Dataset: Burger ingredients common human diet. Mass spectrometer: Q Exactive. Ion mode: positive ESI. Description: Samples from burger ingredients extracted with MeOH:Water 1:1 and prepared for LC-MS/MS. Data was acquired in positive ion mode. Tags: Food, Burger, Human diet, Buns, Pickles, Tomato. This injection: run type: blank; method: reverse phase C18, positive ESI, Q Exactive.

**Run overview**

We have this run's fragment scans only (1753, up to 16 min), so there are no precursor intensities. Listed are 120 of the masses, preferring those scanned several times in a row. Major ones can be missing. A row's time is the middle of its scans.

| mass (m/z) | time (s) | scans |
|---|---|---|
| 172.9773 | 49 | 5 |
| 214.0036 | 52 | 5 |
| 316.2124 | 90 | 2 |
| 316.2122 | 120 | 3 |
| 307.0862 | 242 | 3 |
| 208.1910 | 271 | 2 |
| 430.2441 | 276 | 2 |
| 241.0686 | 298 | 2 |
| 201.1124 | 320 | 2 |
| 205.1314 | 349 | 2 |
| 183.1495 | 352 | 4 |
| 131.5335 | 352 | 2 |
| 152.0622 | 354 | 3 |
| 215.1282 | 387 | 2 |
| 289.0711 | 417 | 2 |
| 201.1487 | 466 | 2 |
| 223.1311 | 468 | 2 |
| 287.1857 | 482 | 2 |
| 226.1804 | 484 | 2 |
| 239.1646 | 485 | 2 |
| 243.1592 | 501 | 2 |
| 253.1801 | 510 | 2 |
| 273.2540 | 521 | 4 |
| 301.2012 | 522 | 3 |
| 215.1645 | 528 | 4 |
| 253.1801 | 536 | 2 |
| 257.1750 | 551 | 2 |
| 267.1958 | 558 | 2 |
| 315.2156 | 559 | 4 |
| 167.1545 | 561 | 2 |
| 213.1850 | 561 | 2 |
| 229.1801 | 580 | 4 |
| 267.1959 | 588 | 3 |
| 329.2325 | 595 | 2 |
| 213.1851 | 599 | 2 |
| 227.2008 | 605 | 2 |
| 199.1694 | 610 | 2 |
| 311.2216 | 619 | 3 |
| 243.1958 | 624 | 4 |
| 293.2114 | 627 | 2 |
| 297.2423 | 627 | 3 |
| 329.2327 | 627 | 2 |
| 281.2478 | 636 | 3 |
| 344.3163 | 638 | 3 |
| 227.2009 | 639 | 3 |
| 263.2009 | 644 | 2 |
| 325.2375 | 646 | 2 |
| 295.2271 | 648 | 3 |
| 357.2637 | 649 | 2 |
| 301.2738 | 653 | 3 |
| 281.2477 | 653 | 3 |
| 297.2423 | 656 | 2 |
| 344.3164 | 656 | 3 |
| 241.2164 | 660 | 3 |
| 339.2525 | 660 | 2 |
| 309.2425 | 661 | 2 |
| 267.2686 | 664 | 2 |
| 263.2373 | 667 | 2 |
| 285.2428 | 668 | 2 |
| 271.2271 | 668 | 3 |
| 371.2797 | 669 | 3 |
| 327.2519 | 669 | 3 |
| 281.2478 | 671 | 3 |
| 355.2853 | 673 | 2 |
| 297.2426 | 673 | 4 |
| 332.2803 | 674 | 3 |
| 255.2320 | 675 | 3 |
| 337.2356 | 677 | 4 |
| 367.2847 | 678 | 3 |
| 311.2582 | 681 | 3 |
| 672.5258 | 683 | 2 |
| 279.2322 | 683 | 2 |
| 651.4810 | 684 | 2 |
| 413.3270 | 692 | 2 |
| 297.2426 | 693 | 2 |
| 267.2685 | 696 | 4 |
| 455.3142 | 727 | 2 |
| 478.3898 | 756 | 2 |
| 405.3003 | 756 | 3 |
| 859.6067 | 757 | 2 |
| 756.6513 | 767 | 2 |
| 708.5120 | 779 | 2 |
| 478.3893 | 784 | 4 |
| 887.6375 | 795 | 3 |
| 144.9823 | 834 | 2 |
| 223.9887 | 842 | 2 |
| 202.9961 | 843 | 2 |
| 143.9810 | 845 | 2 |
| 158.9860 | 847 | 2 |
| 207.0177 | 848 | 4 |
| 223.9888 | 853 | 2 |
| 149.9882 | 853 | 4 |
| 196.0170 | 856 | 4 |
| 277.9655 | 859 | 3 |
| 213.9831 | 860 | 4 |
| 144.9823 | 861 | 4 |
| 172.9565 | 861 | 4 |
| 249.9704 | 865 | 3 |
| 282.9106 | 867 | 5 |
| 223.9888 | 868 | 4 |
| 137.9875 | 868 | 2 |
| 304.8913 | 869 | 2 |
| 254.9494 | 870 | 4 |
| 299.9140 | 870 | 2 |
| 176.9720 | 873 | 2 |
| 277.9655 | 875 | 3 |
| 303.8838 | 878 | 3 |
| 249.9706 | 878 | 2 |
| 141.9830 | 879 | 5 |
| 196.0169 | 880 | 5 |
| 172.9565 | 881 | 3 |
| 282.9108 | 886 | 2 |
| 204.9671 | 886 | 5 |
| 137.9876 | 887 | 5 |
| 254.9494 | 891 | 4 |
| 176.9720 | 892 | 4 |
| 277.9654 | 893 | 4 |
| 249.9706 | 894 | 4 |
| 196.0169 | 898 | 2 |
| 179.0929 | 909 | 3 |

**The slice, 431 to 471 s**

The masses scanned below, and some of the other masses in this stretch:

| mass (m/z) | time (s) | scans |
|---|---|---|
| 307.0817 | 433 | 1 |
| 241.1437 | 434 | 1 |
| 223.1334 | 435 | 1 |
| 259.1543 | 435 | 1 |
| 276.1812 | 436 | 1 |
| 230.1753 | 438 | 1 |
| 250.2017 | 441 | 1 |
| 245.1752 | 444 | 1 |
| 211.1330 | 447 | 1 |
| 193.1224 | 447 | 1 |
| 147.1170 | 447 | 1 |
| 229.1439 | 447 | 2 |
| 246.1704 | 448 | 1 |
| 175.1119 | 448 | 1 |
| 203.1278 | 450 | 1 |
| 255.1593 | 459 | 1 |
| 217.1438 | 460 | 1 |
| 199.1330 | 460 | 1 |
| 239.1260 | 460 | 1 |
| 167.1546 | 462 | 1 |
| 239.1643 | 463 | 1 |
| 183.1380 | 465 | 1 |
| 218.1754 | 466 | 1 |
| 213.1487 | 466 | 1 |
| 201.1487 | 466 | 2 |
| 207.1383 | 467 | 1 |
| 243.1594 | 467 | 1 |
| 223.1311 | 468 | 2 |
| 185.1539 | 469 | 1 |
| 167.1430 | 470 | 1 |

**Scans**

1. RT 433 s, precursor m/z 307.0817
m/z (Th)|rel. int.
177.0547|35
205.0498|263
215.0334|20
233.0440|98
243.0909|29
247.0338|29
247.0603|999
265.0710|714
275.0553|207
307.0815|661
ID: Ion formula C15H15O7+; adduct and structure open. Confidence 0.98.
Fragment ions:
- 307.0815: C15H15O7+ (precursor)
- 275.0553: C14H11O6+ (CH4O lost)
- 265.0710: C13H13O6+ (C2H2O lost)
- 247.0603: C13H11O5+ (C2H4O2 lost)
- 233.0440: C12H9O5+ (C3H6O2 lost)
- 205.0498: C11H9O4+

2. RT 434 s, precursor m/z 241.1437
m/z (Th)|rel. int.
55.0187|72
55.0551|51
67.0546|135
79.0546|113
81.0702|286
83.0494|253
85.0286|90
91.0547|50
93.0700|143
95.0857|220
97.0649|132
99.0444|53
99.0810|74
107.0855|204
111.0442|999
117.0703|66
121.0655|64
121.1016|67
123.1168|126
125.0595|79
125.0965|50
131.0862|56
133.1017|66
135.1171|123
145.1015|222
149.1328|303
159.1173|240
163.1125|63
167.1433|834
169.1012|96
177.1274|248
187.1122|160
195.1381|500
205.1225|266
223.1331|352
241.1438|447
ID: Ion formula C13H21O4+; adduct and structure open. Confidence 0.97.
Fragment ions:
- 241.1438: C13H21O4+ (precursor)
- 223.1331: C13H19O3+ (H2O lost)
- 205.1225: C13H17O2+ (2 H2O lost)
- 195.1381: C12H19O2+ (CH2O2 lost)
- 187.1122: C13H15O+ (3 H2O lost)
- 177.1274: C12H17O+ (CH2O2 + H2O lost)
- 169.1012: C13H13+
- 167.1433: C11H19O+ (C2H2O3 lost)
- 163.1125: C11H15O+ (C2H6O3 lost)
- 159.1173: C12H15+
- 149.1328: C11H17+ (C2H4O4 lost)
- 145.1015: C11H13+
- 135.1171: C10H15+
- 133.1017: C10H13+
- 131.0862: C10H11+
- 125.0965: C8H13O+
- 125.0595: C7H9O2+
- 123.1168: C9H15+
- 121.0655: C8H9O+
- 117.0703: C9H9+
- 111.0442: C6H7O2+
- 107.0855: C8H11+
- 99.0810: C6H11O+
- 99.0444: C5H7O2+
- 97.0649: C6H9O+
- 95.0857: C7H11+
- 93.0700: C7H9+
- 91.0547: C7H7+
- 85.0286: C4H5O2+
- 83.0494: C5H7O+
- 81.0702: C6H9+
- 79.0546: C6H7+
- 67.0546: C5H7+
- 55.0551: C4H7+
- 55.0187: C3H3O+

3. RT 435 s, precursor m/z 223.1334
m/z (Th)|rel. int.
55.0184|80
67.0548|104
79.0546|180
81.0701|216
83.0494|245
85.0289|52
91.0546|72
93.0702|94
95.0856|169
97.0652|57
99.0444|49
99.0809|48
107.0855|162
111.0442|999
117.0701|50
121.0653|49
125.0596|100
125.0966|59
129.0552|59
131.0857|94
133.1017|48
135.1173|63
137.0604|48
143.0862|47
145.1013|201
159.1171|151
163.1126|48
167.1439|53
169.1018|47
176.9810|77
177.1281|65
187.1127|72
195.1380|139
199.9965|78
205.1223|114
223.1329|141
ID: Ion formula C13H19O3+; adduct and structure open. Confidence 1.00.
Fragment ions:
- 223.1329: C13H19O3+ (precursor)
- 205.1223: C13H17O2+ (H2O lost)
- 195.1380: C12H19O2+ (CO lost)
- 187.1127: C13H15O+ (2 H2O lost)
- 177.1281: C12H17O+ (CH2O2 lost)
- 169.1018: C13H13+ (3 H2O lost)
- 167.1439: C11H19O+ (C2O2 lost)
- 163.1126: C11H15O+ (C2H4O2 lost)
- 159.1171: C12H15+ (CH2O2 + H2O lost)
- 145.1013: C11H13+ (C2H6O3 lost)
- 143.0862: C11H11+
- 137.0604: C8H9O2+ (C5H10O lost)
- 135.1173: C10H15+ (C3H4O3 lost)
- 133.1017: C10H13+ (C3H6O3 lost)
- 131.0857: C10H11+ (C3H8O3 lost)
- 129.0552: C6H9O3+ (C7H10 lost)
- 125.0966: C8H13O+ (C5H6O2 lost)
- 125.0596: C7H9O2+ (C6H10O lost)
- 121.0653: C8H9O+
- 117.0701: C9H9+
- 111.0442: C6H7O2+
- 107.0855: C8H11+
- 99.0809: C6H11O+
- 99.0444: C5H7O2+
- 97.0652: C6H9O+
- 95.0856: C7H11+
- 93.0702: C7H9+
- 91.0546: C7H7+
- 85.0289: C4H5O2+
- 83.0494: C5H7O+
- 81.0701: C6H9+
- 79.0546: C6H7+
- 67.0548: C5H7+
- 55.0184: C3H3O+

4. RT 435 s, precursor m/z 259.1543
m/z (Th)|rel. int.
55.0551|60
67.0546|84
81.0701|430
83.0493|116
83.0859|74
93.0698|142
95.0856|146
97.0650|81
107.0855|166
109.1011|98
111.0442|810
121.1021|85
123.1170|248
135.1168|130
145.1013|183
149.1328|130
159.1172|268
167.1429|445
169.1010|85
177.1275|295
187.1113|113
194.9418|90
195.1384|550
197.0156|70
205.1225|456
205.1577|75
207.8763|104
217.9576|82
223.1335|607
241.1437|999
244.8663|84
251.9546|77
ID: C13H23O5+; most likely C13H22O5 as [M+H]+. No structure assigned. Confidence 0.93.
Fragment ions:
- 241.1437: C13H21O4+ (H2O lost)
- 223.1335: C13H19O3+ (2 H2O lost)
- 205.1225: C13H17O2+ (3 H2O lost)
- 195.1384: C12H19O2+ (CH2O2 + H2O lost)
- 187.1113: C13H15O+
- 177.1275: C12H17O+
- 169.1010: C13H13+
- 167.1429: C11H19O+ (C2H4O4 lost)
- 159.1172: C12H15+
- 149.1328: C11H17+
- 145.1013: C11H13+
- 135.1168: C10H15+
- 123.1170: C9H15+
- 111.0442: C6H7O2+
- 109.1011: C8H13+
- 107.0855: C8H11+
- 97.0650: C6H9O+
- 95.0856: C7H11+
- 93.0698: C7H9+
- 83.0859: C6H11+
- 83.0493: C5H7O+
- 81.0701: C6H9+
- 67.0546: C5H7+
- 55.0551: C4H7+
Ranked candidates for C13H22O5 [M+H]+:
- O=C(O)CCCCCCCCC(=O)CCC(=O)O (in silico), p=12%
- 7-oxotridecanedioic acid, O=C(O)CCCCCC(=O)CCCCCC(=O)O, p=4%
- not listed, p=84%

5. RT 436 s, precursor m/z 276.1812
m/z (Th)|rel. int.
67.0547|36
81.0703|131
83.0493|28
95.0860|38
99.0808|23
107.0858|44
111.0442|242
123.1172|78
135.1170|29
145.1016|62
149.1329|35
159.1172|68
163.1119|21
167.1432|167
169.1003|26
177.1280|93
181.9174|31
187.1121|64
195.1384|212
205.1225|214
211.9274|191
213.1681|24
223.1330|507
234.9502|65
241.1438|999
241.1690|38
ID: Elutes with scan 4, and the two masses fit one molecule, C13H22O5, as [M+H]+ there and [M+NH4]+ here. The ion is then C13H26NO5+.
Fragment ions:
- 241.1438: C13H21O4+ (H2O + NH3 lost)
- 223.1330: C13H19O3+ (2 H2O + NH3 lost)
- 205.1225: C13H17O2+
- 195.1384: C12H19O2+
- 187.1121: C13H15O+
- 177.1280: C12H17O+
- 167.1432: C11H19O+
- 159.1172: C12H15+
- 145.1016: C11H13+
- 123.1172: C9H15+
- 111.0442: C6H7O2+
- 107.0858: C8H11+
- 81.0703: C6H9+
Ranked candidates for C13H22O5 [M+NH4]+:
- 6-oxotridecanedioic acid, O=C(O)CCCCCCC(=O)CCCCC(=O)O, p=23%
- 2-oxotridecanedioic acid, O=C(O)CCCCCCCCCCC(=O)C(=O)O, p=8%
- 7-oxotridecanedioic acid, O=C(O)CCCCCC(=O)CCCCCC(=O)O, p=5%
- O=C(O)CCCCCCCC(=O)CCCC(=O)O (in silico), p=3%
- not listed, p=61%

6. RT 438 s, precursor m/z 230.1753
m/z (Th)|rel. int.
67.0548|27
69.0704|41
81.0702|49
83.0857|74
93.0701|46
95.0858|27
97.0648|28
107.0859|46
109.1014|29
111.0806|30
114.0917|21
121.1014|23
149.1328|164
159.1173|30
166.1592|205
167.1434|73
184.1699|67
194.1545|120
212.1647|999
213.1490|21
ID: C12H24NO3+; most likely C12H23NO3 as [M+H]+. No structure assigned. Confidence 0.98. Likely class: Fatty Acyls.
Fragment ions:
- 212.1647: C12H22NO2+ (H2O lost)
- 194.1545: C12H20NO+ (2 H2O lost)
- 184.1699: C11H22NO+ (CH2O2 lost)
- 167.1434: C11H19O+ (CH5NO2 lost)
- 166.1592: C11H20N+ (CH2O2 + H2O lost)
- 149.1328: C11H17+
- 107.0859: C8H11+
- 93.0701: C7H9+
- 83.0857: C6H11+
- 81.0702: C6H9+
- 69.0704: C5H9+
Ranked candidates for C12H23NO3 [M+H]+:
- 12-amino-12-oxododecanoic acid, NC(=O)CCCCCCCCCCC(=O)O (in silico), p=21%
- not listed, p=79%

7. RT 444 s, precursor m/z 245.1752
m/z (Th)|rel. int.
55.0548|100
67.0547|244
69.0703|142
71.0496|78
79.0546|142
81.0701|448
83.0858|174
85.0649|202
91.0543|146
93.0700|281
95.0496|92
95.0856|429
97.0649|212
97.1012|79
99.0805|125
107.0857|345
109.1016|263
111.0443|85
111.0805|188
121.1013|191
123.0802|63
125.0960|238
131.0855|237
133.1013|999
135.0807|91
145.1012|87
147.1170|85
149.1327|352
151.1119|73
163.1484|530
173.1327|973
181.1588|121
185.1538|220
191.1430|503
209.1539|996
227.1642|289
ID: C13H25O4+; most likely C13H24O4 as [M+H]+. No structure assigned. Confidence 0.86.
Fragment ions:
- 227.1642: C13H23O3+ (H2O lost)
- 209.1539: C13H21O2+ (2 H2O lost)
- 191.1430: C13H19O+ (3 H2O lost)
- 185.1538: C11H21O2+ (C2H4O2 lost)
- 181.1588: C12H21O+ (CH2O2 + H2O lost)
- 173.1327: C13H17+
- 163.1484: C12H19+
- 151.1119: C10H15O+
- 149.1327: C11H17+
- 147.1170: C11H15+
- 145.1012: C11H13+
- 133.1013: C10H13+
- 131.0855: C10H11+
- 125.0960: C8H13O+
- 123.0802: C8H11O+
- 111.0805: C7H11O+
- 111.0443: C6H7O2+
- 109.1016: C8H13+
- 107.0857: C8H11+
- 99.0805: C6H11O+
- 97.1012: C7H13+
- 97.0649: C6H9O+
- 95.0856: C7H11+
- 95.0496: C6H7O+
- 93.0700: C7H9+
- 91.0543: C7H7+
- 85.0649: C5H9O+
- 83.0858: C6H11+
- 81.0701: C6H9+
- 79.0546: C6H7+
- 71.0496: C4H7O+
- 69.0703: C5H9+
- 67.0547: C5H7+
- 55.0548: C4H7+
Ranked candidates for C13H24O4 [M+H]+:
- Brassylic acid, O=C(O)CCCCCCCCCCCC(=O)O, p=20%
- CC(=O)CCCCCCCCC(O)CC(=O)O (in silico), p=3%
- not listed, p=77%

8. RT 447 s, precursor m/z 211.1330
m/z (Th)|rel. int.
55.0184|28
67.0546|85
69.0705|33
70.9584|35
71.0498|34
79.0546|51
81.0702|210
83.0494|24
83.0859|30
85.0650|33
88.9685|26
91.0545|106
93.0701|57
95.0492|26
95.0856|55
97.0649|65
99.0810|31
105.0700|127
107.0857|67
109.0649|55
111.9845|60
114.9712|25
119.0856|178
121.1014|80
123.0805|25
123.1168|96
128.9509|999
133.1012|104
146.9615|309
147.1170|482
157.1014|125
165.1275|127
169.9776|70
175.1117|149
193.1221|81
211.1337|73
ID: Ion formula C12H19O3+; adduct and structure open. Confidence 0.99.
Fragment ions:
- 211.1337: C12H19O3+ (precursor)
- 193.1221: C12H17O2+ (H2O lost)
- 175.1117: C12H15O+ (2 H2O lost)
- 165.1275: C11H17O+ (CH2O2 lost)
- 157.1014: C12H13+ (3 H2O lost)
- 147.1170: C11H15+ (CH2O2 + H2O lost)
- 133.1012: C10H13+ (C2H6O3 lost)
- 123.1168: C9H15+ (C3H4O3 lost)
- 119.0856: C9H11+ (C3H8O3 lost)
- 109.0649: C7H9O+
- 107.0857: C8H11+
- 105.0700: C8H9+
- 97.0649: C6H9O+
- 95.0856: C7H11+
- 93.0701: C7H9+
- 91.0545: C7H7+
- 81.0702: C6H9+
- 79.0546: C6H7+
- 67.0546: C5H7+

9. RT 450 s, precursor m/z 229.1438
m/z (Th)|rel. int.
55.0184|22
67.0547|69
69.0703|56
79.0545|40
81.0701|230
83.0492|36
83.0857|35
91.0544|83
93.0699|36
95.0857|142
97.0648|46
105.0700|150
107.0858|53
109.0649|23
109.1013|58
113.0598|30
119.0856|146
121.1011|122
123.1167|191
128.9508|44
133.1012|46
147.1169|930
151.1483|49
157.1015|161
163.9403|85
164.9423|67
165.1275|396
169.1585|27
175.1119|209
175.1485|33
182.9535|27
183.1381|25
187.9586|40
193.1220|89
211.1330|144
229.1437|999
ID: C12H20O4, [M+H]+: FA 12:2;O2 or an isomer (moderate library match). (fatty acid).
Fragment ions:
- 229.1437: C12H21O4+ (precursor)
- 193.1220: C12H17O2+ (2 H2O lost)
- 183.1381: C11H19O2+ (CH2O2 lost)
- 175.1119: C12H15O+ (3 H2O lost)
- 165.1275: C11H17O+ (CH2O2 + H2O lost)
- 157.1015: C12H13+
- 147.1169: C11H15+
- 133.1012: C10H13+
- 123.1167: C9H15+
- 119.0856: C9H11+
- 113.0598: C6H9O2+
- 109.1013: C8H13+
- 109.0649: C7H9O+
- 107.0858: C8H11+
- 105.0700: C8H9+
- 97.0648: C6H9O+
- 95.0857: C7H11+
- 93.0699: C7H9+
- 91.0544: C7H7+
- 83.0857: C6H11+
- 83.0492: C5H7O+
- 81.0701: C6H9+
- 79.0545: C6H7+
- 69.0703: C5H9+
- 67.0547: C5H7+
- 55.0184: C3H3O+

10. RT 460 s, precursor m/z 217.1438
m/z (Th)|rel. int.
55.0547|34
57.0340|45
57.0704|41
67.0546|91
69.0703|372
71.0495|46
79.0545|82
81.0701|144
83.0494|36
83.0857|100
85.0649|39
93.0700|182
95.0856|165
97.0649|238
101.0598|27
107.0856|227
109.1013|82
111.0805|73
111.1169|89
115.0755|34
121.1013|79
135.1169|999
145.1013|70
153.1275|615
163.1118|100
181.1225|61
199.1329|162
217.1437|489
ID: [M+H]+ of C11H20O4, probably Undecanedioic acid, O=C(O)CCCCCCCCCC(=O)O. Confidence 0.86.
Fragment ions:
- 217.1437: C11H21O4+ (precursor)
- 199.1329: C11H19O3+ (H2O lost)
- 181.1225: C11H17O2+ (2 H2O lost)
- 163.1118: C11H15O+ (3 H2O lost)
- 153.1275: C10H17O+ (CH2O2 + H2O lost)
- 145.1013: C11H13+
- 135.1169: C10H15+
- 111.1169: C8H15+
- 111.0805: C7H11O+
- 109.1013: C8H13+
- 107.0856: C8H11+
- 97.0649: C6H9O+
- 95.0856: C7H11+
- 93.0700: C7H9+
- 83.0857: C6H11+
- 81.0701: C6H9+
- 79.0545: C6H7+
- 71.0495: C4H7O+
- 69.0703: C5H9+
- 67.0546: C5H7+
- 57.0704: C4H9+
- 57.0340: C3H5O+
Ranked candidates for C11H20O4 [M+H]+:
- Undecanedioic acid, O=C(O)CCCCCCCCCC(=O)O, p=86%
- not listed, p=14%

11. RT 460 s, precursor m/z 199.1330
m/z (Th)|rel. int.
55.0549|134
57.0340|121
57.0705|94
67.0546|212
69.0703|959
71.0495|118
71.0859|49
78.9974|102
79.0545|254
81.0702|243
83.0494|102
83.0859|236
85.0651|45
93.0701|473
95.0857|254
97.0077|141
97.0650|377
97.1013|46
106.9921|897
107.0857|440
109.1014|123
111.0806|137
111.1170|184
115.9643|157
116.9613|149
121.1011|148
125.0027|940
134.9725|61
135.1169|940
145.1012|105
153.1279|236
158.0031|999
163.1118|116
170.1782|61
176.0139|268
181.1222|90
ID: Elutes with scan 10, and the two masses fit one molecule, C11H20O4, as [M+H]+ there and [M+H-H2O]+ here. The ion is then C11H19O3+.
Fragment ions:
- 181.1222: C11H17O2+ (H2O lost)
- 163.1118: C11H15O+ (2 H2O lost)
- 153.1279: C10H17O+ (CH2O2 lost)
- 145.1012: C11H13+ (3 H2O lost)
- 135.1169: C10H15+ (CH2O2 + H2O lost)
- 111.1170: C8H15+ (C3H4O3 lost)
- 111.0806: C7H11O+ (C4H8O2 lost)
- 109.1014: C8H13+ (C3H6O3 lost)
- 107.0857: C8H11+ (C3H8O3 lost)
- 97.1013: C7H13+
- 97.0650: C6H9O+
- 95.0857: C7H11+
- 93.0701: C7H9+
- 85.0651: C5H9O+
- 83.0859: C6H11+
- 83.0494: C5H7O+
- 81.0702: C6H9+
- 79.0545: C6H7+
- 71.0859: C5H11+
- 71.0495: C4H7O+
- 69.0703: C5H9+
- 67.0546: C5H7+
- 57.0705: C4H9+
- 57.0340: C3H5O+
- 55.0549: C4H7+
Ranked candidates:
- Undecanedioic acid, O=C(O)CCCCCCCCCC(=O)O as [M+H-H2O]+, p=21%
- O=C1CCCCCCCCCOC1=O as [M+H]+ (in silico), p=4%
- not listed, p=75%

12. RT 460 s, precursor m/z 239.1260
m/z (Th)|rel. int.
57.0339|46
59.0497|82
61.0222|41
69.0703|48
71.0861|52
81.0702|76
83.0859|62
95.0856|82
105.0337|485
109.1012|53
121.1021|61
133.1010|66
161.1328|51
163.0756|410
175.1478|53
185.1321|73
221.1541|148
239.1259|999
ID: Appears at about the same time as scan 10, and together they fit one molecule, C11H20O4, as [M+H]+ there and [M+Na]+ here. [M+Na]+ of C11H20O4, probably Undecanedioic acid, O=C(O)CCCCCCCCCC(=O)O. This ion alone may not settle the call. Confidence 0.78.
Fragment ions:
- 239.1259: C11H20NaO4+ (precursor)
- 133.1010: C10H13+
- 109.1012: C8H13+
- 105.0337: C7H5O+
- 95.0856: C7H11+
- 83.0859: C6H11+
- 81.0702: C6H9+
- 71.0861: C5H11+
- 69.0703: C5H9+
- 59.0497: C3H7O+
- 57.0339: C3H5O+

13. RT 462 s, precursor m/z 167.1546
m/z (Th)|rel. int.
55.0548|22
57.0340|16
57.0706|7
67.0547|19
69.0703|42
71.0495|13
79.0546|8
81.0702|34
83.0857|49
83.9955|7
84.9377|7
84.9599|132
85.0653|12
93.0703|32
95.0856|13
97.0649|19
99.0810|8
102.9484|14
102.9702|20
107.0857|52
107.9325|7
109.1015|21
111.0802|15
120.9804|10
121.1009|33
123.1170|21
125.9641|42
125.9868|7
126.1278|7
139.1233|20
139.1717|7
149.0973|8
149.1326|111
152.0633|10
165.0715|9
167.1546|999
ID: Best ion formula, uncertain: C10H19N2+. The call may need more than this one scan.

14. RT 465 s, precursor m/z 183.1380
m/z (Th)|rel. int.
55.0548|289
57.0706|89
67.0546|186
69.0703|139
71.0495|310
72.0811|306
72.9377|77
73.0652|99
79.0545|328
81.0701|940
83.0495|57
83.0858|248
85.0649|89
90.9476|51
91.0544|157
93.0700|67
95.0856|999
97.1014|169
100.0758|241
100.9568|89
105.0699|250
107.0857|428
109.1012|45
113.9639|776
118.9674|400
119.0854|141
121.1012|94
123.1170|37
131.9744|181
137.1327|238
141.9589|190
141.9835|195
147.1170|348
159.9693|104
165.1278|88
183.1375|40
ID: Ion formula C11H19O2+; adduct and structure open. Confidence 1.00.
Fragment ions:
- 183.1375: C11H19O2+ (precursor)
- 165.1278: C11H17O+ (H2O lost)
- 147.1170: C11H15+ (2 H2O lost)
- 137.1327: C10H17+ (CH2O2 lost)
- 119.0854: C9H11+
- 109.1012: C8H13+ (C3H6O2 lost)
- 107.0857: C8H11+ (C3H8O2 lost)
- 105.0699: C8H9+
- 97.1014: C7H13+ (C4H6O2 lost)
- 95.0856: C7H11+ (C4H8O2 lost)
- 93.0700: C7H9+ (C4H10O2 lost)
- 91.0544: C7H7+
- 85.0649: C5H9O+ (C6H10O lost)
- 83.0858: C6H11+
- 83.0495: C5H7O+
- 81.0701: C6H9+
- 79.0545: C6H7+
- 73.0652: C4H9O+
- 71.0495: C4H7O+
- 69.0703: C5H9+
- 67.0546: C5H7+
- 57.0706: C4H9+
- 55.0548: C4H7+

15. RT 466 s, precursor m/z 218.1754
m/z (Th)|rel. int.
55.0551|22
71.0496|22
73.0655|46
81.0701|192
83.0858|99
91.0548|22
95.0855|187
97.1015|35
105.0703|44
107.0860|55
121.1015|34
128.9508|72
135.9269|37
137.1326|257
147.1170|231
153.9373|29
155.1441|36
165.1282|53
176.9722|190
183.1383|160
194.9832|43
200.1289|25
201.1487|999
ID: Ion formula C11H24NO3+; adduct and structure open. Confidence 1.00.
Fragment ions:
- 201.1487: C11H21O3+ (NH3 lost)
- 183.1383: C11H19O2+ (H2O + NH3 lost)
- 165.1282: C11H17O+ (2 H2O + NH3 lost)
- 147.1170: C11H15+
- 137.1326: C10H17+
- 107.0860: C8H11+
- 105.0703: C8H9+
- 95.0855: C7H11+
- 83.0858: C6H11+
- 81.0701: C6H9+
- 73.0655: C4H9O+

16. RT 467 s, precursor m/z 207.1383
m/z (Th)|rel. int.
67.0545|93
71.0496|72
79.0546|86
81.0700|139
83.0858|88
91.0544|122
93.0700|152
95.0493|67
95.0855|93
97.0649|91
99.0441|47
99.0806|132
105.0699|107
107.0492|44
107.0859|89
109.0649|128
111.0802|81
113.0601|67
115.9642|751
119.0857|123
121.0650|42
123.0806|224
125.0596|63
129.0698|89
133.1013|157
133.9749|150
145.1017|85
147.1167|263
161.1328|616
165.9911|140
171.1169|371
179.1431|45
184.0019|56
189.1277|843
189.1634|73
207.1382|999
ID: Ion formula C13H19O2+; adduct and structure open. Confidence 1.00.
Fragment ions:
- 207.1382: C13H19O2+ (precursor)
- 189.1277: C13H17O+ (H2O lost)
- 179.1431: C12H19O+ (CO lost)
- 171.1169: C13H15+ (2 H2O lost)
- 161.1328: C12H17+ (CH2O2 lost)
- 147.1167: C11H15+ (C2H4O2 lost)
- 145.1017: C11H13+ (C2H6O2 lost)
- 133.1013: C10H13+ (C3H6O2 lost)
- 129.0698: C10H9+
- 125.0596: C7H9O2+ (C6H10 lost)
- 123.0806: C8H11O+ (C5H8O lost)
- 121.0650: C8H9O+ (C5H10O lost)
- 119.0857: C9H11+ (C4H8O2 lost)
- 113.0601: C6H9O2+ (C7H10 lost)
- 111.0802: C7H11O+ (C6H8O lost)
- 109.0649: C7H9O+ (C6H10O lost)
- 107.0859: C8H11+
- 107.0492: C7H7O+
- 105.0699: C8H9+
- 99.0806: C6H11O+
- 99.0441: C5H7O2+
- 97.0649: C6H9O+
- 95.0855: C7H11+
- 95.0493: C6H7O+
- 93.0700: C7H9+
- 91.0544: C7H7+
- 83.0858: C6H11+
- 81.0700: C6H9+
- 79.0546: C6H7+
- 71.0496: C4H7O+
- 67.0545: C5H7+

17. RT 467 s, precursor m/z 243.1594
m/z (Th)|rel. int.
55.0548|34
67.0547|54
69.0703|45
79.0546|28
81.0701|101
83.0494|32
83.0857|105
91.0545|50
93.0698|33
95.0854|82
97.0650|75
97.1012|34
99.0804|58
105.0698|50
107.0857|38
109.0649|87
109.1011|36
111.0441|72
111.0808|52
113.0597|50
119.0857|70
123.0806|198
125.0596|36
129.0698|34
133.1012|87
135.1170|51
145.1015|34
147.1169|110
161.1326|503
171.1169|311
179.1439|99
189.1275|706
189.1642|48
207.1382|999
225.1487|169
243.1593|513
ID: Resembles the [M+H]+ spectrum of Dodecanedioic acid (O=C(O)CCCCCCCCCCC(=O)O, m/z 231.1591); the precursor differs by +C. Ion C13H23O4+, neutral C13H22O4. Treat the relationship as a lead only.
Fragment ions:
- 243.1593: C13H23O4+ (precursor)
- 225.1487: C13H21O3+ (H2O lost)
- 207.1382: C13H19O2+ (2 H2O lost)
- 189.1275: C13H17O+ (3 H2O lost)
- 179.1439: C12H19O+ (CH2O2 + H2O lost)
- 171.1169: C13H15+
- 161.1326: C12H17+
- 147.1169: C11H15+
- 145.1015: C11H13+
- 135.1170: C10H15+
- 133.1012: C10H13+
- 129.0698: C10H9+
- 123.0806: C8H11O+
- 119.0857: C9H11+
- 113.0597: C6H9O2+
- 111.0808: C7H11O+
- 109.1011: C8H13+
- 109.0649: C7H9O+
- 107.0857: C8H11+
- 105.0698: C8H9+
- 99.0804: C6H11O+
- 97.1012: C7H13+
- 97.0650: C6H9O+
- 95.0854: C7H11+
- 93.0698: C7H9+
- 91.0545: C7H7+
- 83.0857: C6H11+
- 83.0494: C5H7O+
- 81.0701: C6H9+
- 79.0546: C6H7+
- 69.0703: C5H9+
- 67.0547: C5H7+
- 55.0548: C4H7+

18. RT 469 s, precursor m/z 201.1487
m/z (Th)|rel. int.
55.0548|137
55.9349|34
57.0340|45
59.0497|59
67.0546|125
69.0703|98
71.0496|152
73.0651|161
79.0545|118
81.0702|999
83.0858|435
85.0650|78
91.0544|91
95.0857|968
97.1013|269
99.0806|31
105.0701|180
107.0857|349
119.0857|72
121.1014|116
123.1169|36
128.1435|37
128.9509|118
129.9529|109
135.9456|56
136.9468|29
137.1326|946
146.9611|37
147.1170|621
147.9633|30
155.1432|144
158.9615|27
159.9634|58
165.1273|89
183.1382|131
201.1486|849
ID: Level 3: related to the [M+H-H2O]+ ion of Brassylic acid, O=C(O)CCCCCCCCCCCC(=O)O, with -C2H2 (-26.0157 Da). That gives C11H21O3+. Treat the relationship as a lead only.
Fragment ions:
- 201.1486: C11H21O3+ (precursor)
- 183.1382: C11H19O2+ (H2O lost)
- 165.1273: C11H17O+ (2 H2O lost)
- 155.1432: C10H19O+ (CH2O2 lost)
- 147.1170: C11H15+ (3 H2O lost)
- 137.1326: C10H17+ (CH2O2 + H2O lost)
- 123.1169: C9H15+ (C2H6O3 lost)
- 119.0857: C9H11+
- 107.0857: C8H11+
- 105.0701: C8H9+
- 99.0806: C6H11O+
- 97.1013: C7H13+
- 95.0857: C7H11+
- 91.0544: C7H7+
- 85.0650: C5H9O+
- 83.0858: C6H11+
- 81.0702: C6H9+
- 79.0545: C6H7+
- 73.0651: C4H9O+
- 71.0496: C4H7O+
- 69.0703: C5H9+
- 67.0546: C5H7+
- 59.0497: C3H7O+
- 57.0340: C3H5O+
- 55.0548: C4H7+

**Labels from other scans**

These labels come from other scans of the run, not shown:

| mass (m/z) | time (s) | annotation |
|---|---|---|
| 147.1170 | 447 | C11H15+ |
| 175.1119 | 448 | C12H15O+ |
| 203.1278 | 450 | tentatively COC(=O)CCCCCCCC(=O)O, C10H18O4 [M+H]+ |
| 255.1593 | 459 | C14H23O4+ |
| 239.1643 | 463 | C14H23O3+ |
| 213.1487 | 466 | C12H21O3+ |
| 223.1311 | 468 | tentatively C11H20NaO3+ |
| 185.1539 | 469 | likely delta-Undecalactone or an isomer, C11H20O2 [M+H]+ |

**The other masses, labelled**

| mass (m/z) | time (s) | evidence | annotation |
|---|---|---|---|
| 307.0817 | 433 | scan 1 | C15H15O7+ |
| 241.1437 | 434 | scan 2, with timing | probably [M+H-H2O]+ of the molecule that gives 259.1543 (C13H22O5) |
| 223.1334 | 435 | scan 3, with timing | probably [M+H-2H2O]+ of the molecule that gives 259.1543 (C13H22O5) |
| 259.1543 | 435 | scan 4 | probably C13H22O5 [M+H]+ |
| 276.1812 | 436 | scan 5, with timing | probably [M+NH4]+ of the molecule that gives 259.1543 (C13H22O5) |
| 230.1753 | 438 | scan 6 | probably C12H23NO3 [M+H]+ |
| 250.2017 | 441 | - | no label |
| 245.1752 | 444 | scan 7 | probably C13H24O4 [M+H]+ |
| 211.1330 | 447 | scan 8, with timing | probably [M+H-H2O]+ of the molecule that gives 229.1439 (tentatively FA 12:2;O2 or an isomer) |
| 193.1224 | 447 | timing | probably [M+H-2H2O]+ of the molecule that gives 229.1439 (tentatively FA 12:2;O2 or an isomer) |
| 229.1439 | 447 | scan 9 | tentatively FA 12:2;O2 or an isomer, C12H20O4 [M+H]+ |
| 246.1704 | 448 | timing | probably [M+NH4]+ of the molecule that gives 229.1439 (tentatively FA 12:2;O2 or an isomer) |
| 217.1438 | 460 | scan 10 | likely Undecanedioic acid, C11H20O4 [M+H]+ |
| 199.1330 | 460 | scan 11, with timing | probably [M+H-H2O]+ of the molecule that gives 217.1438 (likely Undecanedioic acid) |
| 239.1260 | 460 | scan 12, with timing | probably [M+Na]+ of the molecule that gives 217.1438 (likely Undecanedioic acid) |
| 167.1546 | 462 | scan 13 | tentatively C10H19N2+ |
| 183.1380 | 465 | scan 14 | C11H19O2+ |
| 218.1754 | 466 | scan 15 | C11H24NO3+ |
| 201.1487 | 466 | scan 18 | C11H21O3+ |
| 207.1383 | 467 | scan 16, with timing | probably [M+H-2H2O]+ of the molecule that gives 243.1594 (C13H22O4) |
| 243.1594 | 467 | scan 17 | probably C13H22O4 [M+H]+ |
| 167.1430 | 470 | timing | probably [M+H-H2O]+ of the molecule that gives 185.1539 (likely delta-Undecalactone or an isomer) |

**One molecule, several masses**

- At 435 s, 4 masses probably come from one molecule, C13H22O5: 259.1543 [M+H]+, 276.1812 [M+NH4]+, 241.1437 [M+H-H2O]+ and 223.1334 [M+H-2H2O]+.
- At 447 s, 4 masses probably come from one molecule, tentatively FA 12:2;O2 or an isomer (C12H20O4): 229.1439 [M+H]+, 246.1704 [M+NH4]+, 211.1330 [M+H-H2O]+ and 193.1224 [M+H-2H2O]+.
- At 460 s, 3 masses probably come from one molecule, likely Undecanedioic acid (C11H20O4): 217.1438 [M+H]+, 239.1260 [M+Na]+ and 199.1330 [M+H-H2O]+.
- At 467 s, 2 masses probably come from one molecule, C13H22O4: 243.1594 [M+H]+ and 207.1383 [M+H-2H2O]+.
- At 469 s, 2 masses probably come from one molecule, likely delta-Undecalactone or an isomer (C11H20O2): 185.1539 [M+H]+ and 167.1430 [M+H-H2O]+.